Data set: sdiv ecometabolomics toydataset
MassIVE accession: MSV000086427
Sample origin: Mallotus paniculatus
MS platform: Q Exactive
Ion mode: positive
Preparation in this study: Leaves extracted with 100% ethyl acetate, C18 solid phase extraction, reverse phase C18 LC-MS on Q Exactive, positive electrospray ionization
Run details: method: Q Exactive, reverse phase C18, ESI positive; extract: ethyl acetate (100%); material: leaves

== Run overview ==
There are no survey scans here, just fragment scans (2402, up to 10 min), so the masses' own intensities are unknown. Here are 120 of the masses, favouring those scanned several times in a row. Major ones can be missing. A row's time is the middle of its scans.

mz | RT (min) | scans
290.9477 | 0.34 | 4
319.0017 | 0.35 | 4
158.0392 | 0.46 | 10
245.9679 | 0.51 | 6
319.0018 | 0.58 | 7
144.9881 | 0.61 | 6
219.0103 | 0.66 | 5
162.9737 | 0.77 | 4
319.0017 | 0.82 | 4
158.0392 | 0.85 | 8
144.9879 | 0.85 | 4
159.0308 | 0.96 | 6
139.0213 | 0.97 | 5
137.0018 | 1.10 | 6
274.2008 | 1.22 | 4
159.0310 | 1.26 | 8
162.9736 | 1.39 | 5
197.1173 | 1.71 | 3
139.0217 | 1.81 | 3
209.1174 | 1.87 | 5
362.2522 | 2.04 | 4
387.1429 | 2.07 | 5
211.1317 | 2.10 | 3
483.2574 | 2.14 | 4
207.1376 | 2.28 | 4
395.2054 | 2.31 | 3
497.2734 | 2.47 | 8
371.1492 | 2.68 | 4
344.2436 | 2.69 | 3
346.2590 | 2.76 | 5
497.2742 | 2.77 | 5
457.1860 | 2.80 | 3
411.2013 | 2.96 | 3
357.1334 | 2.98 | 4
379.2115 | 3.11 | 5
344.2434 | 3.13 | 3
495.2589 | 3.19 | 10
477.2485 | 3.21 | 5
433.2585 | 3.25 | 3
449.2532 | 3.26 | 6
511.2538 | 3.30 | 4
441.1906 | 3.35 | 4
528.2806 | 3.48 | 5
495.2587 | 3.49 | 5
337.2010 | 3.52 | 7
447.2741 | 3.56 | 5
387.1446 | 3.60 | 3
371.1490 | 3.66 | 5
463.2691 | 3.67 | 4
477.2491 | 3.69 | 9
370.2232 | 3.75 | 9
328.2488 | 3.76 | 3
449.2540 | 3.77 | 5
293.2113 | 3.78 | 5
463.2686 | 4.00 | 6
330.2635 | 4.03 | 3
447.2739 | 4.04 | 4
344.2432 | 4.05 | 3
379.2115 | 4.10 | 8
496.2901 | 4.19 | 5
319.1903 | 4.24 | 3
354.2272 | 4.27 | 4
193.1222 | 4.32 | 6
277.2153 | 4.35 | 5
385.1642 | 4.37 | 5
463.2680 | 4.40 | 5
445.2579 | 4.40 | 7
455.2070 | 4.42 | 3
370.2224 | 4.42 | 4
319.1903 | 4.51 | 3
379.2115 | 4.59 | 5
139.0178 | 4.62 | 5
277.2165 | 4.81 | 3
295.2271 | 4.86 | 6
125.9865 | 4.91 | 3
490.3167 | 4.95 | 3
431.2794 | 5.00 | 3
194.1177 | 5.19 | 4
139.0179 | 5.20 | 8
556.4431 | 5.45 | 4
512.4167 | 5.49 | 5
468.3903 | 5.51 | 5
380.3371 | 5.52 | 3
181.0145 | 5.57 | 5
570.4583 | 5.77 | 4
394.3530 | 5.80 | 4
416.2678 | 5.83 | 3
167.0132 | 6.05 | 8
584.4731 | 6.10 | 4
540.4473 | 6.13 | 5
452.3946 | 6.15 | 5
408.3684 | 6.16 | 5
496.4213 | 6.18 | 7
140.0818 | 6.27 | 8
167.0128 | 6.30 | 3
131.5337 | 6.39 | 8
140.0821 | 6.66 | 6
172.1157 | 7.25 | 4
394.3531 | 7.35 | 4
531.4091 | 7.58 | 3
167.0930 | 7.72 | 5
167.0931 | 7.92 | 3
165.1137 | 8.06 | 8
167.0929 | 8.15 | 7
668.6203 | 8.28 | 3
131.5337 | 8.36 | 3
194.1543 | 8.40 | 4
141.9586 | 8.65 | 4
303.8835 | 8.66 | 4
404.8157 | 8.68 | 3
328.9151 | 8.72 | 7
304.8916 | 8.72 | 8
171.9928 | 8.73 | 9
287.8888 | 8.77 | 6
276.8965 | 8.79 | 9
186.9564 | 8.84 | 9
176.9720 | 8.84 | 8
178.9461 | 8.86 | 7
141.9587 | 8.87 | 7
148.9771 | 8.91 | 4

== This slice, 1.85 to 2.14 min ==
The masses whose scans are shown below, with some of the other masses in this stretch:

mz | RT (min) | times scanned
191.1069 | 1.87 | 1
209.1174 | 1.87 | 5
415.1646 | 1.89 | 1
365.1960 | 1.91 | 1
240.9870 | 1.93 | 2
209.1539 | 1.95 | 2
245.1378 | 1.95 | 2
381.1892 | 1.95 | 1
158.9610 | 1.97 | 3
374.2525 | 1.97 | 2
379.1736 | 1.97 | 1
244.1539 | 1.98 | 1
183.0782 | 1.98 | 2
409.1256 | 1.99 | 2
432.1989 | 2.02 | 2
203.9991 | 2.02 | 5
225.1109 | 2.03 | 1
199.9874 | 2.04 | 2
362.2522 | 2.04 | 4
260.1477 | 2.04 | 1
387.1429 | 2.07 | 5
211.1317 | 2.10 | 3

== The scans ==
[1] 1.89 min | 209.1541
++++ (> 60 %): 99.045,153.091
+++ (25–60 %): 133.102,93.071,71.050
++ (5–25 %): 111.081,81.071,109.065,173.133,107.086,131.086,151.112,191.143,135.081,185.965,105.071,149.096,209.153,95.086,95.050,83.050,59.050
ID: Composition C13H21O2+; not identified further. (p = 1.00).
Assigned peaks: m/z 59.050 C3H7O+; m/z 71.050 C4H7O+; m/z 81.071 C6H9+; m/z 83.050 C5H7O+; m/z 93.071 C7H9+; m/z 95.050 C6H7O+; m/z 95.086 C7H11+; m/z 99.045 C5H7O2+; m/z 105.071 C8H9+; m/z 107.086 C8H11+; m/z 109.065 C7H9O+; m/z 111.081 C7H11O+ loss of C6H10O; m/z 131.086 C10H11+; m/z 133.102 C10H13+ loss of C3H8O2; m/z 135.081 C9H11O+ loss of C4H10O; m/z 149.096 C10H13O+ loss of C3H8O; m/z 151.112 C10H15O+ loss of C3H6O; m/z 153.091 C9H13O2+ loss of C4H8; m/z 173.133 C13H17+ loss of 2 H2O; m/z 191.143 C13H19O+ loss of H2O; m/z 209.153 C13H21O2+ precursor

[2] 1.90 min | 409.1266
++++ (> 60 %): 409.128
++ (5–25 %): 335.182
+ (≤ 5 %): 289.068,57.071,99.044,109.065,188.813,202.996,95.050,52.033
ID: Ion formula probably C21H22NaO7+. (p = 0.79).
Assigned peaks: m/z 57.071 C4H9+; m/z 95.050 C6H7O+; m/z 99.044 C5H7O2+; m/z 109.065 C7H9O+; m/z 289.068 C13H14NaO6+; m/z 409.128 C21H22NaO7+ precursor

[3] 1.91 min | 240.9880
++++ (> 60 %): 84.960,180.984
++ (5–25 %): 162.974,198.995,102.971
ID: Reads as inorganic or metal-containing ion. (p = 0.80)

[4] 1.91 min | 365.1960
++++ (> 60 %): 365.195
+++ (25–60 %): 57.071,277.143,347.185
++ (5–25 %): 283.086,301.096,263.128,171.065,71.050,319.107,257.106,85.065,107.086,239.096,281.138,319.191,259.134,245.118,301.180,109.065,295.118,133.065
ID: C20H29O6+; most likely C20H28O6 as [M+H]+. No structure assigned. (p = 0.84).
Assigned peaks: m/z 57.071 C4H9+; m/z 71.050 C4H7O+; m/z 85.065 C5H9O+; m/z 107.086 C8H11+; m/z 109.065 C7H9O+; m/z 133.065 C9H9O+; m/z 171.065 C8H11O4+; m/z 245.118 C15H17O3+; m/z 259.134 C16H19O3+; m/z 263.128 C15H19O4+; m/z 277.143 C16H21O4+ loss of C4H8O2; m/z 281.138 C15H21O5+ loss of C5H8O; m/z 295.118 C15H19O6+ loss of C5H10; m/z 301.180 C19H25O3+ loss of CH2O2 + H2O; m/z 319.191 C19H27O4+ loss of CH2O2; m/z 347.185 C20H27O5+ loss of H2O; m/z 365.195 C20H29O6+ precursor
Possible structures for C20H28O6 [M+H]+ (probability): CC(C)=CCC(=O)C1(O)C(=O)C(C(=O)C(C)C)=C(O)C1(O)CC=C(C)C, p=0.07; CC(C)=CCC1(O)C(=O)C(C(=O)C(C)C)=C(O)C2=C1OC(C)(C)C(O)C2, p=0.05; CC(C)=CCC1(O)C(=O)C(C(=O)C(C)C)=C(O)C2=C1OC(C(C)(C)O)C2, p=0.03; none of these, p=0.85

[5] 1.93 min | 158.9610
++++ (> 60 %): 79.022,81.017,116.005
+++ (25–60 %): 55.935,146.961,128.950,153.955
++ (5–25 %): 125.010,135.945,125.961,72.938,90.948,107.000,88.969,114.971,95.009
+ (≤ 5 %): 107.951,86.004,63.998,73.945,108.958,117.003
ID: Reads as inorganic or metal-containing ion. (p = 0.80)

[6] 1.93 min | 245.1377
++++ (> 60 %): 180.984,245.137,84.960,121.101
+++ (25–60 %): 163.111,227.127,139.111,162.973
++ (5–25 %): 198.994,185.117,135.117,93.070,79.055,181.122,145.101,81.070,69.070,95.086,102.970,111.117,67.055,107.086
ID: Composition C12H21O5+; not identified further. This ion alone may not settle the call.

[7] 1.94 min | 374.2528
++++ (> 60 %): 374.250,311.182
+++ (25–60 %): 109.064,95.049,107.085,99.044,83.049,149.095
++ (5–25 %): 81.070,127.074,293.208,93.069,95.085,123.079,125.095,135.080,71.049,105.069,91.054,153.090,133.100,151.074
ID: Low-mass fragments fit 107.085 C8H11+, 105.069 C8H9+, 95.085 C7H11+, 93.069 C7H9+, 91.054 C7H7+, 81.070 C6H9+. Often a marker: 91.054 (benzyl or tropylium); isomers are possible.

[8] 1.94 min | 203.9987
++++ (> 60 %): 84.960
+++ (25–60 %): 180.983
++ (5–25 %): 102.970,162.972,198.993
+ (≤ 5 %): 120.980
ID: Reads as inorganic or metal-containing ion. (p = 0.80)

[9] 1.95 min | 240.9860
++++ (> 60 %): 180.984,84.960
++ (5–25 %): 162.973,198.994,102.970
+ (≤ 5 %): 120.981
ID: Reads as inorganic or metal-containing ion. This scan alone may not settle the call. (p = 0.70)

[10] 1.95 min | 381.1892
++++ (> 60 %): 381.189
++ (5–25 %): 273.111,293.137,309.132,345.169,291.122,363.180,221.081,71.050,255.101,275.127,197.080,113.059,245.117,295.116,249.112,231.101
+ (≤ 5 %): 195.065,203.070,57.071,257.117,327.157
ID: Neutral losses: H2O to 363.180, 2 H2O to 345.169, 3 H2O to 327.157. Low-mass fragments fit 71.050 C4H7O+, 57.071 C4H9+. Formula candidates: C18H30NaO7+ 0.46.

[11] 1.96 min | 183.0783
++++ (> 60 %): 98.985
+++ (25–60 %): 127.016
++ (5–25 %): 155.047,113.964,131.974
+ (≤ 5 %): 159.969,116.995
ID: Triethyl phosphate, CCOP(=O)(OCC)OCC; C6H15O4P, [M+H]+. No standard was run. (p = 0.97). Likely class: Organic phosphoric acids and derivatives.
Assigned peaks: m/z 98.985 H4O4P+ loss of C6H12; m/z 127.016 C2H8O4P+ loss of C4H8; m/z 155.047 C4H12O4P+ loss of C2H4
Possible structures for C6H15O4P [M+H]+ (probability): Triethyl phosphate, CCOP(=O)(OCC)OCC, p=0.97; none of these, p=0.03

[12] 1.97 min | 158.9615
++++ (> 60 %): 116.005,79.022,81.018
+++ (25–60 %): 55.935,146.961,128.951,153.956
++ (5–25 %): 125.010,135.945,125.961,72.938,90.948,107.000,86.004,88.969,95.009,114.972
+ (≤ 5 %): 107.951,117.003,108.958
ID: Reads as salt cluster ion. (p = 0.80)

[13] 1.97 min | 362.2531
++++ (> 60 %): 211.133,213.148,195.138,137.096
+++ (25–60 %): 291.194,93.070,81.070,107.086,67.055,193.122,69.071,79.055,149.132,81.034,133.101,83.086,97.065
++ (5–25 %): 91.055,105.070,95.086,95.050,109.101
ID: C18H36NO6+; most likely C18H32O6 as [M+NH4]+. No structure assigned. This scan alone may not settle the call. (p = 0.93).
Assigned peaks: m/z 67.055 C5H7+; m/z 69.071 C5H9+; m/z 79.055 C6H7+; m/z 81.034 C5H5O+; m/z 81.070 C6H9+; m/z 83.086 C6H11+; m/z 91.055 C7H7+; m/z 93.070 C7H9+; m/z 95.050 C6H7O+; m/z 95.086 C7H11+; m/z 97.065 C6H9O+; m/z 105.070 C8H9+; m/z 107.086 C8H11+; m/z 109.101 C8H13+; m/z 133.101 C10H13+; m/z 137.096 C9H13O+; m/z 149.132 C11H17+; m/z 193.122 C12H17O2+; m/z 195.138 C12H19O2+; m/z 213.148 C12H21O3+
Possible structures for C18H32O6 [M+NH4]+ (probability): delta14-10-PhytoF, CCC(O)C=CC1OC(C(O)CCCCCCCC(=O)O)CC1O, p=0.11; delta14-9-PhytoF, CCC(O)C=CC(O)C1CC(O)C(CCCCCCCC(=O)O)O1, p=0.06; FA 18:2+4O, CCC(O)C1CC(O)C(C=CC(O)CCCCCCCC(=O)O)O1, p=0.05; delta10-13-PhytoF, CCC1OC(C(O)C=CC(O)CCCCCCCC(=O)O)CC1O, p=0.04; none of these, p=0.74

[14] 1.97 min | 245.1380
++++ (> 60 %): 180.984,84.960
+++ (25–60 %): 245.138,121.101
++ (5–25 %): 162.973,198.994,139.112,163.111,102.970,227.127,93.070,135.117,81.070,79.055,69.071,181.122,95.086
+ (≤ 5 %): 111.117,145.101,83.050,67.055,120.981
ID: Ion formula probably C12H21O5+. This ion alone may not settle the call. Much of the strong signal is not assigned to this ion.

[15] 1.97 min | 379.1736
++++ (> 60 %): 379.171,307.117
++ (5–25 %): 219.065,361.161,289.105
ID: Not annotated.

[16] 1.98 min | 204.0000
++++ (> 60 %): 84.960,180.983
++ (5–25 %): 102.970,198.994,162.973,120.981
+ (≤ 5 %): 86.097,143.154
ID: Reads as inorganic or metal-containing ion. (p = 0.80)

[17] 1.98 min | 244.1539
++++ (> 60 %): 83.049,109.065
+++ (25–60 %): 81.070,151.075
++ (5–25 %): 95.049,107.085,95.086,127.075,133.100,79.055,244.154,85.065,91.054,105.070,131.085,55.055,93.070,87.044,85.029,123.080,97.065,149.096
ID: C12H22NO4+; most likely C12H18O4 as [M+NH4]+. No structure assigned. (p = 0.94).
Assigned peaks: m/z 55.055 C4H7+; m/z 79.055 C6H7+; m/z 81.070 C6H9+; m/z 83.049 C5H7O+; m/z 85.029 C4H5O2+; m/z 85.065 C5H9O+; m/z 87.044 C4H7O2+; m/z 91.054 C7H7+; m/z 93.070 C7H9+; m/z 95.049 C6H7O+; m/z 95.086 C7H11+; m/z 97.065 C6H9O+; m/z 105.070 C8H9+; m/z 107.085 C8H11+; m/z 109.065 C7H9O+; m/z 123.080 C8H11O+; m/z 127.075 C7H11O2+; m/z 149.096 C10H13O+; m/z 244.154 C12H22NO4+ precursor

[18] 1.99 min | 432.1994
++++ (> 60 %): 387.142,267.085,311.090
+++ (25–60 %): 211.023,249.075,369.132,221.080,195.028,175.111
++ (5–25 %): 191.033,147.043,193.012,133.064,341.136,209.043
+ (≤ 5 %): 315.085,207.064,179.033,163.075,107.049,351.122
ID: Ion formula probably C21H31NNaO7+. This ion alone may not settle the call. (p = 0.87).
Assigned peaks: m/z 179.033 C7H8NaO4+; m/z 193.012 C7H6NaO5+; m/z 195.028 C7H8NaO5+; m/z 207.064 C9H12NaO4+; m/z 209.043 C8H10NaO5+; m/z 211.023 C7H8NaO6+; m/z 221.080 C10H14NaO4+; m/z 249.075 C11H14NaO5+; m/z 267.085 C11H16NaO6+; m/z 315.085 C15H16NaO6+; m/z 341.136 C18H22NaO5+ loss of C3H9NO2; m/z 387.142 C19H24NaO7+ loss of C2H7N

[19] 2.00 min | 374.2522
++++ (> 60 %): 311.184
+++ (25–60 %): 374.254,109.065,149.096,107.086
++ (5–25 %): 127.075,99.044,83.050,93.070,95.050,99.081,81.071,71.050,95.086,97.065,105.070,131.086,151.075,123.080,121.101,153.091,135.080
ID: Low-mass fragments fit 131.086 C10H11+, 121.101 C9H13+, 107.086 C8H11+, 105.070 C8H9+, 97.065 C6H9O+, 95.086 C7H11+, 95.050 C6H7O+, 93.070 C7H9+, 83.050 C5H7O+, 81.071 C6H9+, 71.050 C4H7O+. Formula candidates: C19H36NO6+ 0.48.

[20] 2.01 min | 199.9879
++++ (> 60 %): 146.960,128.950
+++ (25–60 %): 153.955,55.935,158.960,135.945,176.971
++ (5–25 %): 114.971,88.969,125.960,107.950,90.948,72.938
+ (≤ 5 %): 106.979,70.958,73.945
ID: Reads as inorganic or metal-containing ion. (p = 0.80)

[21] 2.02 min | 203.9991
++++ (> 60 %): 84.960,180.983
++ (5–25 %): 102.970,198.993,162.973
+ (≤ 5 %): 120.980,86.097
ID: Reads as inorganic or metal-containing ion. (p = 0.80)

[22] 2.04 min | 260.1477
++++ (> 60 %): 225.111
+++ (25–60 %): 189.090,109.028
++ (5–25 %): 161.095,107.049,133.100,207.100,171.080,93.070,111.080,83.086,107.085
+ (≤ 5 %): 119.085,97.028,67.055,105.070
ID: C12H22NO5+; most likely C12H18O5 as [M+NH4]+. No structure assigned.

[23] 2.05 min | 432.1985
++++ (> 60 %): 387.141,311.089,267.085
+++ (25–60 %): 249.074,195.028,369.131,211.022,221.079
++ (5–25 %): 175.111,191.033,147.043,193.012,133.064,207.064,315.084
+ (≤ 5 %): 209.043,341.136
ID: Ion formula probably C21H31NNaO7+. This ion alone may not settle the call. (p = 0.70).
Assigned peaks: m/z 133.064 C9H9O+; m/z 175.111 C10H16NaO+; m/z 191.033 C8H8NaO4+; m/z 193.012 C7H6NaO5+; m/z 195.028 C7H8NaO5+; m/z 207.064 C9H12NaO4+; m/z 209.043 C8H10NaO5+; m/z 211.022 C7H8NaO6+; m/z 221.079 C10H14NaO4+; m/z 249.074 C11H14NaO5+; m/z 267.085 C11H16NaO6+; m/z 315.084 C15H16NaO6+; m/z 387.141 C19H24NaO7+ loss of C2H7N

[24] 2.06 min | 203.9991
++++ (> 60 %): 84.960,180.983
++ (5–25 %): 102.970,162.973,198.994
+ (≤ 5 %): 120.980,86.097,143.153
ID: Reads as inorganic or metal-containing ion. (p = 0.80)

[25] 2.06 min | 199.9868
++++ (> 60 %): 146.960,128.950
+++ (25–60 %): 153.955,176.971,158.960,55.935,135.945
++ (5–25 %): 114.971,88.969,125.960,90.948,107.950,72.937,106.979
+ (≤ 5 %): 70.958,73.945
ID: Reads as inorganic or metal-containing ion. (p = 0.80)

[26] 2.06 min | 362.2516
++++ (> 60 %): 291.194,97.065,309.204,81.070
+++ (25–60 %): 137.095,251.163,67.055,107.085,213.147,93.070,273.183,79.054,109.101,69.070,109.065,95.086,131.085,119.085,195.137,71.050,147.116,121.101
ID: Composition C18H36NO6+; not identified further. (p = 1.00).
Assigned peaks: m/z 67.055 C5H7+; m/z 69.070 C5H9+; m/z 71.050 C4H7O+; m/z 79.054 C6H7+; m/z 81.070 C6H9+; m/z 93.070 C7H9+; m/z 95.086 C7H11+; m/z 97.065 C6H9O+; m/z 107.085 C8H11+; m/z 109.065 C7H9O+; m/z 109.101 C8H13+; m/z 119.085 C9H11+; m/z 121.101 C9H13+

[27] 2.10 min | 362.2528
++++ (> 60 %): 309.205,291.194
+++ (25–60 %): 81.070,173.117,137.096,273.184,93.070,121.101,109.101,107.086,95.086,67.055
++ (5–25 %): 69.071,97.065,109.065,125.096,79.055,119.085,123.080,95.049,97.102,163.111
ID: Composition C18H36NO6+; not identified further. This scan alone may not settle the call. (p = 0.98).
Assigned peaks: m/z 67.055 C5H7+; m/z 69.071 C5H9+; m/z 79.055 C6H7+; m/z 81.070 C6H9+; m/z 93.070 C7H9+; m/z 95.049 C6H7O+; m/z 95.086 C7H11+; m/z 97.065 C6H9O+; m/z 97.102 C7H13+; m/z 107.086 C8H11+; m/z 109.065 C7H9O+; m/z 109.101 C8H13+; m/z 119.085 C9H11+; m/z 121.101 C9H13+; m/z 123.080 C8H11O+; m/z 125.096 C8H13O+; m/z 137.096 C9H13O+; m/z 173.117 C9H17O3+; m/z 273.184 C18H25O2+; m/z 291.194 C18H27O3+

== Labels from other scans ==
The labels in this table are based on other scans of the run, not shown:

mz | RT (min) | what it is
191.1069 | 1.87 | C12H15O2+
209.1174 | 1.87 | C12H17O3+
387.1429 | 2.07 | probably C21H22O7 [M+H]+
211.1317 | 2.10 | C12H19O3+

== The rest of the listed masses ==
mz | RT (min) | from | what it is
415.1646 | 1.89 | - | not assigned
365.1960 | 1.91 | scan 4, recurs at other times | probably C20H28O6 [M+H]+ (perhaps background, or a peak's tail)
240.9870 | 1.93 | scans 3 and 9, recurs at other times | probably an inorganic or metal-containing ion (perhaps background, or a peak's tail)
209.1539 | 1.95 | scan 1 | C13H21O2+
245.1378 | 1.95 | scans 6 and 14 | probably C12H21O5+
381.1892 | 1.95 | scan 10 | not assigned
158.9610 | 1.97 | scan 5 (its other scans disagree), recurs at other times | probably an inorganic or metal-containing ion (perhaps background, or a peak's tail)
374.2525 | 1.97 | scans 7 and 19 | not assigned
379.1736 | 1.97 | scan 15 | not assigned
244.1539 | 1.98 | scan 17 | probably C12H18O4 [M+NH4]+
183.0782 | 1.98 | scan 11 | Triethyl phosphate, C6H15O4P [M+H]+, usually a lab contaminant
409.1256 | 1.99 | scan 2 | tentatively C21H22NaO7+
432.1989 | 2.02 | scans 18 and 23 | tentatively C21H31NNaO7+
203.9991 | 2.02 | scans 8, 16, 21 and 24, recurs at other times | probably an inorganic or metal-containing ion (perhaps background, or a peak's tail)
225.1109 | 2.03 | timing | probably [M+H-H2O]+ of the molecule that gives 260.1477 (C12H18O5)
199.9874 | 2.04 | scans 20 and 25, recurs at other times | probably an inorganic or metal-containing ion (perhaps background, or a peak's tail)
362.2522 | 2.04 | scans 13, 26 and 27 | probably C18H32O6 [M+NH4]+
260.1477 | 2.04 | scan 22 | probably C12H18O5 [M+NH4]+

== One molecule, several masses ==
- At 2.04 min, 2 masses probably come from one molecule, C12H18O5: 260.1477 [M+NH4]+ and 225.1109 [M+H-H2O]+.